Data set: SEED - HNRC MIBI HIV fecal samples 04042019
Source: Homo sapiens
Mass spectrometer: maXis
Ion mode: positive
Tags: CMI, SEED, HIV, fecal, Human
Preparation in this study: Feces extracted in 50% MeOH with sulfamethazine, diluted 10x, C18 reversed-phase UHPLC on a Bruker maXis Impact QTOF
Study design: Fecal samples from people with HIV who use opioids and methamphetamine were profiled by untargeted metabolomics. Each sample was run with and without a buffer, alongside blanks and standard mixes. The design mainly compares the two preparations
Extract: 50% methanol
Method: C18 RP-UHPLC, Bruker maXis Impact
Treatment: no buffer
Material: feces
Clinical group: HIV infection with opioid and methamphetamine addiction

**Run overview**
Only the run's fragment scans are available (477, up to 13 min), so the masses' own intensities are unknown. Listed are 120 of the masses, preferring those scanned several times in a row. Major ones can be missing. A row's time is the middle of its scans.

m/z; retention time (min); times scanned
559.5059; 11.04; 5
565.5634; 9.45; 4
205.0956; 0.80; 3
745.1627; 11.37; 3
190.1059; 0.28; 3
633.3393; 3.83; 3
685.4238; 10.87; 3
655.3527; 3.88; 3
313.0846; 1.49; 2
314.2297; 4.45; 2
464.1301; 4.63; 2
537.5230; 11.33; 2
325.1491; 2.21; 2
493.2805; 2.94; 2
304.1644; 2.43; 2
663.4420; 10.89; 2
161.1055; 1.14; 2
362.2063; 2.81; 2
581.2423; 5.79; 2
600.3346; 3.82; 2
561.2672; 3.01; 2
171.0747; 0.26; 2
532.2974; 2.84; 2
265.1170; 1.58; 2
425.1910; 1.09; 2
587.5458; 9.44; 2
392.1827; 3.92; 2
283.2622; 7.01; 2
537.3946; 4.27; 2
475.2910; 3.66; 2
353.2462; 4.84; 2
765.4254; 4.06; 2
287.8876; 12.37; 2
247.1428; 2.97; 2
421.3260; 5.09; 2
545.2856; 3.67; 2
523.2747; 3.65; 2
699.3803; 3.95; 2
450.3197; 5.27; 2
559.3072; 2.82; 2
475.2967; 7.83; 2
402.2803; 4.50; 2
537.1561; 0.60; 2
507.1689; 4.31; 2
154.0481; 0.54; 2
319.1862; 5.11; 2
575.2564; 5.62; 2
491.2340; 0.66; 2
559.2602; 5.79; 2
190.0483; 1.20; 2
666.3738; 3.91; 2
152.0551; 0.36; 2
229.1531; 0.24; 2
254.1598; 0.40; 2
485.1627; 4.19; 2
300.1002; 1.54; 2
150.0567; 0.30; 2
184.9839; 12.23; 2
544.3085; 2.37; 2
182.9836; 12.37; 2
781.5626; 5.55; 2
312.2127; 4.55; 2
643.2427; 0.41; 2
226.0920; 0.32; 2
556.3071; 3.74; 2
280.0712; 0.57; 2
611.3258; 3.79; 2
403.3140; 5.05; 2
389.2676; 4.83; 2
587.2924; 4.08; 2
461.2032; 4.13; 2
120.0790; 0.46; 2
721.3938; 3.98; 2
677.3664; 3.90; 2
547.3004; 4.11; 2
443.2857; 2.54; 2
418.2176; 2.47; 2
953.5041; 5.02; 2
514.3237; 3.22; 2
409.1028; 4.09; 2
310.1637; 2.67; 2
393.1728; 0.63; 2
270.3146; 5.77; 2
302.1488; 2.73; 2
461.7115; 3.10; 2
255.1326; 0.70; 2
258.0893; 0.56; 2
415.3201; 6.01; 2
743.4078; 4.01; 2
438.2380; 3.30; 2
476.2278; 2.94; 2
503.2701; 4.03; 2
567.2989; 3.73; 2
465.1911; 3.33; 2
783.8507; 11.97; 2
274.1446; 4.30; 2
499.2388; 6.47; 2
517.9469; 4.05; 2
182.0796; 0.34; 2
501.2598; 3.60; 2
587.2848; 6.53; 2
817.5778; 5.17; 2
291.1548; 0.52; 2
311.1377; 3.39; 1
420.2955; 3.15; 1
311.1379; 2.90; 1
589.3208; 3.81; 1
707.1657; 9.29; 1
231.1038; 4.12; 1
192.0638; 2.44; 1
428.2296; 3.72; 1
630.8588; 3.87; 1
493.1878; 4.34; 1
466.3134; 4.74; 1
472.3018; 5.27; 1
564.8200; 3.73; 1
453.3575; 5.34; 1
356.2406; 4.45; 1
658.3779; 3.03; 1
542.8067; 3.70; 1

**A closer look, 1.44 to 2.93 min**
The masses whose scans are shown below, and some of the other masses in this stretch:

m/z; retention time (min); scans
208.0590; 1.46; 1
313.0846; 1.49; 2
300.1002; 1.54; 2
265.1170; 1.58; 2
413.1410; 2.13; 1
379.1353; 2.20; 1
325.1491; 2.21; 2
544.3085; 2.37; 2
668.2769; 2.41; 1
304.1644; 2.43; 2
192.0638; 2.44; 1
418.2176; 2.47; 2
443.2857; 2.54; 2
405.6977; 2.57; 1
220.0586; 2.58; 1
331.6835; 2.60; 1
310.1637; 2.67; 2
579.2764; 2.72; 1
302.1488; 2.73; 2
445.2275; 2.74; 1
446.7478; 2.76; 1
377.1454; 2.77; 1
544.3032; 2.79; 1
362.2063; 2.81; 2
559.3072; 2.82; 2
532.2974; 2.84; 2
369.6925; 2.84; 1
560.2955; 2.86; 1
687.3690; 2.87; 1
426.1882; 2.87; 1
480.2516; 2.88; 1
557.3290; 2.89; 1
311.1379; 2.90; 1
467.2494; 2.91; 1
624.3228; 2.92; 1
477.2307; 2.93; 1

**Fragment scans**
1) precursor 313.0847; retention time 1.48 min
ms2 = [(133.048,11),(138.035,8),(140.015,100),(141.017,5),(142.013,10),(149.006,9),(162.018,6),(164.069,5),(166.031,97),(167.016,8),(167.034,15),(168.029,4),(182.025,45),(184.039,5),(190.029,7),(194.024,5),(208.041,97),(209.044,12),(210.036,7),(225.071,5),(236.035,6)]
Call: [M+H]+ of C13H16N2O5S, probably Acetaminophen mercapturate, CC(=O)Nc1ccc(O)c(SCC(NC(C)=O)C(=O)O)c1.
Peak assignments:
236.035 C11H10NO3S+ (C2H7NO2 lost)
225.071 C11H13O5+ (C2H4N2S lost)
210.036 C9H8NO5+
208.041 C10H10NO2S+
190.029 C10H8NOS+
182.025 C8H8NO2S+
166.031 C8H8NOS+
164.069 C9H10NO2+
142.013 C5H4NO4+
140.015 C6H6NOS+
138.035 C7H8NS+
133.048 C5H9O4+
Chance of each structure for C13H16N2O5S [M+H]+:
Acetaminophen mercapturate, CC(=O)Nc1ccc(O)c(SCC(NC(C)=O)C(=O)O)c1, p=0.79
none of these, p=0.21

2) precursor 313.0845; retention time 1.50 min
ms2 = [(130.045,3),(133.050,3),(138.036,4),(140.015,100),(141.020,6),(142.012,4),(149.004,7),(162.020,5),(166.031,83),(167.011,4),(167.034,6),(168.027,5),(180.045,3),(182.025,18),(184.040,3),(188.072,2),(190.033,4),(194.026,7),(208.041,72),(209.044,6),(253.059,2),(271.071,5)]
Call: [M+H]+ of C13H16N2O5S, probably Acetaminophen mercapturate, CC(=O)Nc1ccc(O)c(SCC(NC(C)=O)C(=O)O)c1.
Peak assignments:
271.071 C11H15N2O4S+ (C2H2O lost)
208.041 C10H10NO2S+
194.026 C9H8NO2S+
182.025 C8H8NO2S+
168.027 C7H6NO4+
166.031 C8H8NOS+
162.020 C5H8NO3S+
149.004 C8H5OS+
142.012 C5H4NO4+
140.015 C6H6NOS+
Chance of each structure for C13H16N2O5S [M+H]+:
Acetaminophen mercapturate, CC(=O)Nc1ccc(O)c(SCC(NC(C)=O)C(=O)O)c1, p=0.79
none of these, p=0.21

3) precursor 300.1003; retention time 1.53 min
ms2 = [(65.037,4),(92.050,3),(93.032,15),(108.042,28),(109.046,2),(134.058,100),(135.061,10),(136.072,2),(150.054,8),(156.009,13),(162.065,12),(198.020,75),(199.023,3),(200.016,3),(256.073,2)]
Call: C12H18N3O4S+; most likely C12H17N3O4S as [M+H]+. No structure assigned. Class: Benzene and substituted derivatives.
Peak assignments:
198.020 C8H8NO3S+
162.065 C8H8N3O+
156.009 C6H6NO2S+
150.054 C8H8NO2+
134.058 C8H8NO+
108.042 C6H6NO+
93.032 C6H5O+
65.037 C5H5+

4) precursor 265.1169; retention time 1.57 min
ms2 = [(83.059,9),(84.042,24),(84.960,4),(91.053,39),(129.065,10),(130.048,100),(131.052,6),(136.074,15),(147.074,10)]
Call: Phenylacetylglutamine, C13H16N2O4, [M+H]+, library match (level 2). SMILES NC(=O)CCC(NC(=O)Cc1ccccc1)C(=O)O.
Peak assignments:
147.074 C5H11N2O3+
136.074 C8H10NO+
130.048 C5H8NO3+
129.065 C5H9N2O2+
91.053 C7H7+ benzyl/tropylium
84.042 C4H6NO+
83.059 C4H7N2+

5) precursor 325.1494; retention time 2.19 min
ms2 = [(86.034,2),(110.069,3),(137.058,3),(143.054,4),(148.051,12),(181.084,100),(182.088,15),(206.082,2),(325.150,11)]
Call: C14H21N4O5+; most likely C14H20N4O5 as [M+H]+. No structure assigned.
Peak assignments:
325.150 C14H21N4O5+ precursor
181.084 C10H13O3+

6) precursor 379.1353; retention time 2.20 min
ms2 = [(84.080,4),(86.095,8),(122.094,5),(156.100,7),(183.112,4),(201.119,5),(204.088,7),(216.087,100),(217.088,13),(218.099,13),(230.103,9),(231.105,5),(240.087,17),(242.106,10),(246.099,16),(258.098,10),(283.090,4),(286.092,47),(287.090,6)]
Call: C15H19N6O6+; most likely C15H18N6O6 as [M+H]+. No structure assigned.
Peak assignments:
286.092 C13H12N5O3+ (C2H7NO3 lost)
258.098 C12H12N5O2+
246.099 C11H12N5O2+
230.103 C11H12N5O+
183.112 C9H15N2O2+
156.100 C8H14NO2+
122.094 C8H12N+
86.095 C5H12N+
84.080 C5H10N+
Chance of each structure for C15H18N6O6 [M+H]+:
COC(=O)NC(C(=O)O)C(O)Cc1c(C)nc2n(C)c3nc[nH]c3c(=O)n12 (in silico), p=0.22
none of these, p=0.78

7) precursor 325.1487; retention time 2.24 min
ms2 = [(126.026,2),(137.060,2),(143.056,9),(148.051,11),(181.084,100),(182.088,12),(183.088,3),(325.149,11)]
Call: C14H21N4O5+; most likely C14H20N4O5 as [M+H]+. No structure assigned.
Peak assignments:
325.149 C14H21N4O5+ precursor
181.084 C10H13O3+
143.056 C4H7N4O2+

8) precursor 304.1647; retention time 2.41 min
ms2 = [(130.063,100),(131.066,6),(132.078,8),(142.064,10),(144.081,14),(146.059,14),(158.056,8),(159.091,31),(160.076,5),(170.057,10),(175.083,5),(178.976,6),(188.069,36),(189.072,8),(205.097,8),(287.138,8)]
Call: Composition C16H22N3O3+; not identified further.
Peak assignments:
287.138 C16H19N2O3+ (NH3 lost)
205.097 C11H13N2O2+ (C5H9NO lost)
188.069 C11H10NO2+
175.083 C10H11N2O+
170.057 C11H8NO+
159.091 C10H11N2+
146.059 C9H8NO+
144.081 C10H10N+
142.064 C10H8N+
132.078 C9H10N+
130.063 C9H8N+

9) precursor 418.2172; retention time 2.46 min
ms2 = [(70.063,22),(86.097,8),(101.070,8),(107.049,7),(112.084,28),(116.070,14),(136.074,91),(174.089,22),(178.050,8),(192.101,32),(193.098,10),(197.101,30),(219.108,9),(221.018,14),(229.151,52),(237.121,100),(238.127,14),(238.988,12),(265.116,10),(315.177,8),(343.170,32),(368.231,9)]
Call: Tentative formulas, best first: C18H32N3O8+, score 0.15. Fragments with one fitting formula: 116.070 C5H10NO2+, 101.070 C4H9N2O+, 86.097 C5H12N+, 70.063 C4H8N+. Often a marker: 70.063 (proline immonium); isomers are possible.

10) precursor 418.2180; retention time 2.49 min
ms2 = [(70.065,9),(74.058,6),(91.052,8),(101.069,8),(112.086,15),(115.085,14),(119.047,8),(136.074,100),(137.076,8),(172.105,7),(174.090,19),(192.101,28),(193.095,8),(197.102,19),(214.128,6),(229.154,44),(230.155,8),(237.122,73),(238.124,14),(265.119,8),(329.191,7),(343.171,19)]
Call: Fragments with one fitting formula: 115.085 C5H11N2O+, 101.069 C4H9N2O+, 74.058 C3H8NO+, 70.065 C4H8N+.

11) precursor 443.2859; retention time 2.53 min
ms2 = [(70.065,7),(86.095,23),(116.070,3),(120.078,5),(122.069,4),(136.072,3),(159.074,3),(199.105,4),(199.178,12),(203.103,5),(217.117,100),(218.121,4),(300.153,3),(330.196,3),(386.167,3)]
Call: C21H39N4O6+; most likely C21H38N4O6 as [M+H]+. No structure assigned.
Peak assignments:
217.117 C9H17N2O4+
203.103 C13H15O2+
199.178 C11H23N2O+
199.105 C9H15N2O3+
122.069 C6H8N3+
86.095 C5H12N+
70.065 C4H8N+

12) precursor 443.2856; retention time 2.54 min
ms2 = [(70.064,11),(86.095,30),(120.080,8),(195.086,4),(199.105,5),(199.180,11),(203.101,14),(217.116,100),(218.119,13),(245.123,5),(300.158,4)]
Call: C21H39N4O6+; most likely C21H38N4O6 as [M+H]+. No structure assigned.
Peak assignments:
300.158 C18H22NO3+
245.123 C9H17N4O4+
217.116 C9H17N2O4+
203.101 C8H15N2O4+
199.180 C11H23N2O+
199.105 C9H15N2O3+
120.080 C8H10N+
86.095 C5H12N+
70.064 C4H8N+

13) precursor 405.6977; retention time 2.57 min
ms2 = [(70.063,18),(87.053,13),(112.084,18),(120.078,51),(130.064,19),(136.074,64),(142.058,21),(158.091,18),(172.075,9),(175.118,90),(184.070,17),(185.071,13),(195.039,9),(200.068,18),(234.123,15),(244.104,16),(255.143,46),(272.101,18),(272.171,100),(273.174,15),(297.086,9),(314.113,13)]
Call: Fragments with one fitting formula: 87.053 C3H7N2O+, 70.063 C4H8N+. Often a marker: 70.063 (proline immonium); isomers are possible.

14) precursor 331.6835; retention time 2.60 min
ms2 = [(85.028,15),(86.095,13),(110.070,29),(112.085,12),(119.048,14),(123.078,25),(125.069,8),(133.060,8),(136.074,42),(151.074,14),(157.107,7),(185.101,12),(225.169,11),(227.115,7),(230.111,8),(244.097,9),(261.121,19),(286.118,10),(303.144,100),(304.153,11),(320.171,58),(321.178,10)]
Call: Fragments with one fitting formula: 86.095 C5H12N+, 85.028 C4H5O2+.

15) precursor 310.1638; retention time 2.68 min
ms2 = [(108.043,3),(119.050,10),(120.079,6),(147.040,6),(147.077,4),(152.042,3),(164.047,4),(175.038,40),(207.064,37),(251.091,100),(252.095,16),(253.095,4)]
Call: [M]+ of Sinapine (C16H24NO5); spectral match. COc1cc(C=CC(=O)OCC[N+](C)(C)C)cc(OC)c1O Stereochemistry is not determined.
Peak assignments:
251.091 C13H15O5+ (C3H9N lost)
207.064 C11H11O4+
119.050 C8H7O+

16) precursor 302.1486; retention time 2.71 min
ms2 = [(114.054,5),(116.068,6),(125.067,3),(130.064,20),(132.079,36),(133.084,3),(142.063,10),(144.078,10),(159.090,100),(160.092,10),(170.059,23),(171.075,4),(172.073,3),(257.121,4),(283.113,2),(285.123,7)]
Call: [M+H]+ of C16H19N3O3; probably trp-pro, NC(Cc1c[nH]c2ccccc12)C(=O)N1CCCC1C(=O)O or a near isomer.
Peak assignments:
285.123 C16H17N2O3+ (NH3 lost)
171.075 C7H11N2O3+
170.059 C11H8NO+
159.090 C10H11N2+
144.078 C10H10N+
142.063 C10H8N+
132.079 C9H10N+
130.064 C9H8N+
116.068 C5H10NO2+
114.054 C5H8NO2+

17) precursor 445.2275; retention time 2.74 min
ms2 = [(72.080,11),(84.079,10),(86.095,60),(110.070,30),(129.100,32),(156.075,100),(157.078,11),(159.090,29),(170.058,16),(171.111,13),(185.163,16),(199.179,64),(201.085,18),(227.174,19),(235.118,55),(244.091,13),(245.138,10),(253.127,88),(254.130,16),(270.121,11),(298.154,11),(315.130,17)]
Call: Fragments with one fitting formula: 86.095 C5H12N+, 84.079 C5H10N+, 72.080 C4H10N+. Often a marker: 86.095 (leucine or isoleucine immonium); isomers are possible.

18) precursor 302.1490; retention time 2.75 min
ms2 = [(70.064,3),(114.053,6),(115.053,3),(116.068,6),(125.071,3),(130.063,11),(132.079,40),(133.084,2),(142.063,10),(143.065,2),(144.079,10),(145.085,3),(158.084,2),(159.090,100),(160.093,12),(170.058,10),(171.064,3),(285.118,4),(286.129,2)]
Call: [M+H]+ of C16H19N3O3; probably trp-pro, NC(Cc1c[nH]c2ccccc12)C(=O)N1CCCC1C(=O)O or a near isomer. Class: Carboxylic acids and derivatives.
Peak assignments:
170.058 C11H8NO+
159.090 C10H11N2+
144.079 C10H10N+
142.063 C10H8N+
132.079 C9H10N+
130.063 C9H8N+
116.068 C5H10NO2+
114.053 C5H8NO2+

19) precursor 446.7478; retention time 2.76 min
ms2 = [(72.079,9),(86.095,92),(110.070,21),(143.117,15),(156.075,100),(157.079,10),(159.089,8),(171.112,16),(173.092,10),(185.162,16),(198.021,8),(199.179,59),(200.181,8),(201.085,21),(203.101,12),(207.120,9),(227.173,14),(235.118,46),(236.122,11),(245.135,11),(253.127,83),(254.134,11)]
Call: Fragments with one fitting formula: 86.095 C5H12N+, 72.079 C4H10N+. Often a marker: 86.095 (leucine or isoleucine immonium); isomers are possible.

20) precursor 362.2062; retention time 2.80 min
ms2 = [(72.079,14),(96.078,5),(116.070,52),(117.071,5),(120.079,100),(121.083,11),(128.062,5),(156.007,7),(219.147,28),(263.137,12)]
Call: Tentatively Phe-Val-Pro, CC(C)C(NC(=O)C(N)Cc1ccccc1)C(=O)N1CCCC1C(=O)O or a related isomer (C19H27N3O4, [M+H]+). This scan alone may not settle the call.
Peak assignments:
263.137 C14H19N2O3+ (C5H9NO lost)
219.147 C13H19N2O+
120.079 C8H10N+
116.070 C5H10NO2+
72.079 C4H10N+

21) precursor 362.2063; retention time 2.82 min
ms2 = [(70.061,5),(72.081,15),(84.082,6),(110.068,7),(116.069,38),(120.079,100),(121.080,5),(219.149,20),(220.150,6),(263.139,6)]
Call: Tentatively Val-Phe-Pro, CC(C)C(N)C(=O)NC(Cc1ccccc1)C(=O)N1CCCC1C(=O)O or a related isomer (C19H27N3O4, [M+H]+).
Peak assignments:
219.149 C13H19N2O+
120.079 C8H10N+
116.069 C5H10NO2+
72.081 C4H10N+
Chance of each structure for C19H27N3O4 [M+H]+:
Val-Phe-Pro, CC(C)C(N)C(=O)NC(Cc1ccccc1)C(=O)N1CCCC1C(=O)O, p=0.43
none of these, p=0.57

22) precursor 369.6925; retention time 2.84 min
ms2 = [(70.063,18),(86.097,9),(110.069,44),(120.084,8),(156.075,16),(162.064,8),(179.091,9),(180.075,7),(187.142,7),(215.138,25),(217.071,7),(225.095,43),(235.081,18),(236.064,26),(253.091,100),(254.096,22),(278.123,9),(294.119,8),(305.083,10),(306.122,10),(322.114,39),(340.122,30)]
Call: Fragments with one fitting formula: 86.097 C5H12N+, 70.063 C4H8N+. Often a marker: 70.063 (proline immonium); isomers are possible.

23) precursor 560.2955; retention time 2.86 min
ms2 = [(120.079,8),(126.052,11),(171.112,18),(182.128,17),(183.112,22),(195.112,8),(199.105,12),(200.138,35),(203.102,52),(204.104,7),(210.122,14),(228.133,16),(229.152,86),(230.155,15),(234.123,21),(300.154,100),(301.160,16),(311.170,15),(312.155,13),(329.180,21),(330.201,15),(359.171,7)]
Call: Unknown.

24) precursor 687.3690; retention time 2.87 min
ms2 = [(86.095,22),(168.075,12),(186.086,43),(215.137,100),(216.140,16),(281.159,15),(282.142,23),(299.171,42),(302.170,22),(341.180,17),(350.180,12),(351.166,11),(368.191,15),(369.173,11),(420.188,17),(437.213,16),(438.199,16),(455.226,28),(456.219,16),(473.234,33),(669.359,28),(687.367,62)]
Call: Tentative formulas, best first: C40H49F2N4O4+, score 0.85. The first would be C40H48F2N4O4 as [M+H]+. If C40H49F2N4O4+: assigned ions: 669.359 C40H47F2N4O3+, 215.137 C10H19N2O3+, 86.095 C5H12N+. Losses from the precursor: H2O to 669.359.

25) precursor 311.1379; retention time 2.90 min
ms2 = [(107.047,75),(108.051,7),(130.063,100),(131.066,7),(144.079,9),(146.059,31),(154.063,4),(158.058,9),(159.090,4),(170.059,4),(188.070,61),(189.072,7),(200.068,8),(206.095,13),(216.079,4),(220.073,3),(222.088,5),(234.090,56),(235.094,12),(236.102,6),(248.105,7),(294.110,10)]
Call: Tentatively O=C(O)C(Cc1c[nH]c2ccccc12)NCc1ccc(O)cc1 or a related isomer (C18H18N2O3, [M+H]+).
Peak assignments:
294.110 C18H16NO3+ (NH3 lost)
248.105 C17H14NO+ (CH5NO2 lost)
234.090 C16H12NO+ (C2H7NO2 lost)
222.088 C15H12NO+ (C3H7NO2 lost)
216.079 C16H10N+
206.095 C15H12N+
200.068 C12H10NO2+
188.070 C11H10NO2+
170.059 C11H8NO+
159.090 C10H11N2+
158.058 C10H8NO+
146.059 C9H8NO+
144.079 C10H10N+
130.063 C9H8N+
107.047 C7H7O+
Chance of each structure for C18H18N2O3 [M+H]+:
O=C(O)C(Cc1c[nH]c2ccccc12)NCc1ccc(O)cc1, p=0.28
O=C(O)C(Cc1c[nH]c2ccccc12)NCc1ccccc1O, p=0.04
none of these, p=0.68

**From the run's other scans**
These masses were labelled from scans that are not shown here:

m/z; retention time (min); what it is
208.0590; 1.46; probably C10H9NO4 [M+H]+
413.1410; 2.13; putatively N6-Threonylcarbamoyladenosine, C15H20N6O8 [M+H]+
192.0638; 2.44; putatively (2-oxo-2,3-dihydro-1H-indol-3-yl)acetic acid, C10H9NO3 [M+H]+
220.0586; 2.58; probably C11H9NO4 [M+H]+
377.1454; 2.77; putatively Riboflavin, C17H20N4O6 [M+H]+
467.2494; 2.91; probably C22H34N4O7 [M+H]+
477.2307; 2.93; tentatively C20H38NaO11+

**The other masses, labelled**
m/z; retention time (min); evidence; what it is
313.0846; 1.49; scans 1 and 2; likely Acetaminophen mercapturate, C13H16N2O5S [M+H]+
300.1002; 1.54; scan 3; probably C12H17N3O4S [M+H]+
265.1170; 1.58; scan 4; putatively Phenylacetylglutamine, C13H16N2O4 [M+H]+
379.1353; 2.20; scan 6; probably C15H18N6O6 [M+H]+
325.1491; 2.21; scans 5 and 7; probably C14H20N4O5 [M+H]+
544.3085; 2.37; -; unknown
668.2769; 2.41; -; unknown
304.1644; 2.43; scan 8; C16H22N3O3+
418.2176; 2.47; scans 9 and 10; unknown
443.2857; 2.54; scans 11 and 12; probably C21H38N4O6 [M+H]+
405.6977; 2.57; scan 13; unknown
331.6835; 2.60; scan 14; unknown
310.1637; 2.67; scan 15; putatively Sinapine, C16H24NO5 [M]+
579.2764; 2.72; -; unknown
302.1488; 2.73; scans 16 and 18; likely trp-pro or an isomer, C16H19N3O3 [M+H]+
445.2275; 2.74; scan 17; unknown
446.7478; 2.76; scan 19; unknown
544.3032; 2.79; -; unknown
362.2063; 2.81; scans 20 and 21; tentatively Phe-Val-Pro or an isomer, C19H27N3O4 [M+H]+
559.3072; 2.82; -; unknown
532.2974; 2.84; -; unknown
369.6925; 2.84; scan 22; unknown
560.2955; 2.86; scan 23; unknown
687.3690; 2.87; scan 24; unknown
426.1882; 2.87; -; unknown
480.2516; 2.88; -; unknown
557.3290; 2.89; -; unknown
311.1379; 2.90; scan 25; tentatively O=C(O)C(Cc1c[nH]c2ccccc12)NCc1ccc(O)cc1 or an isomer, C18H18N2O3 [M+H]+
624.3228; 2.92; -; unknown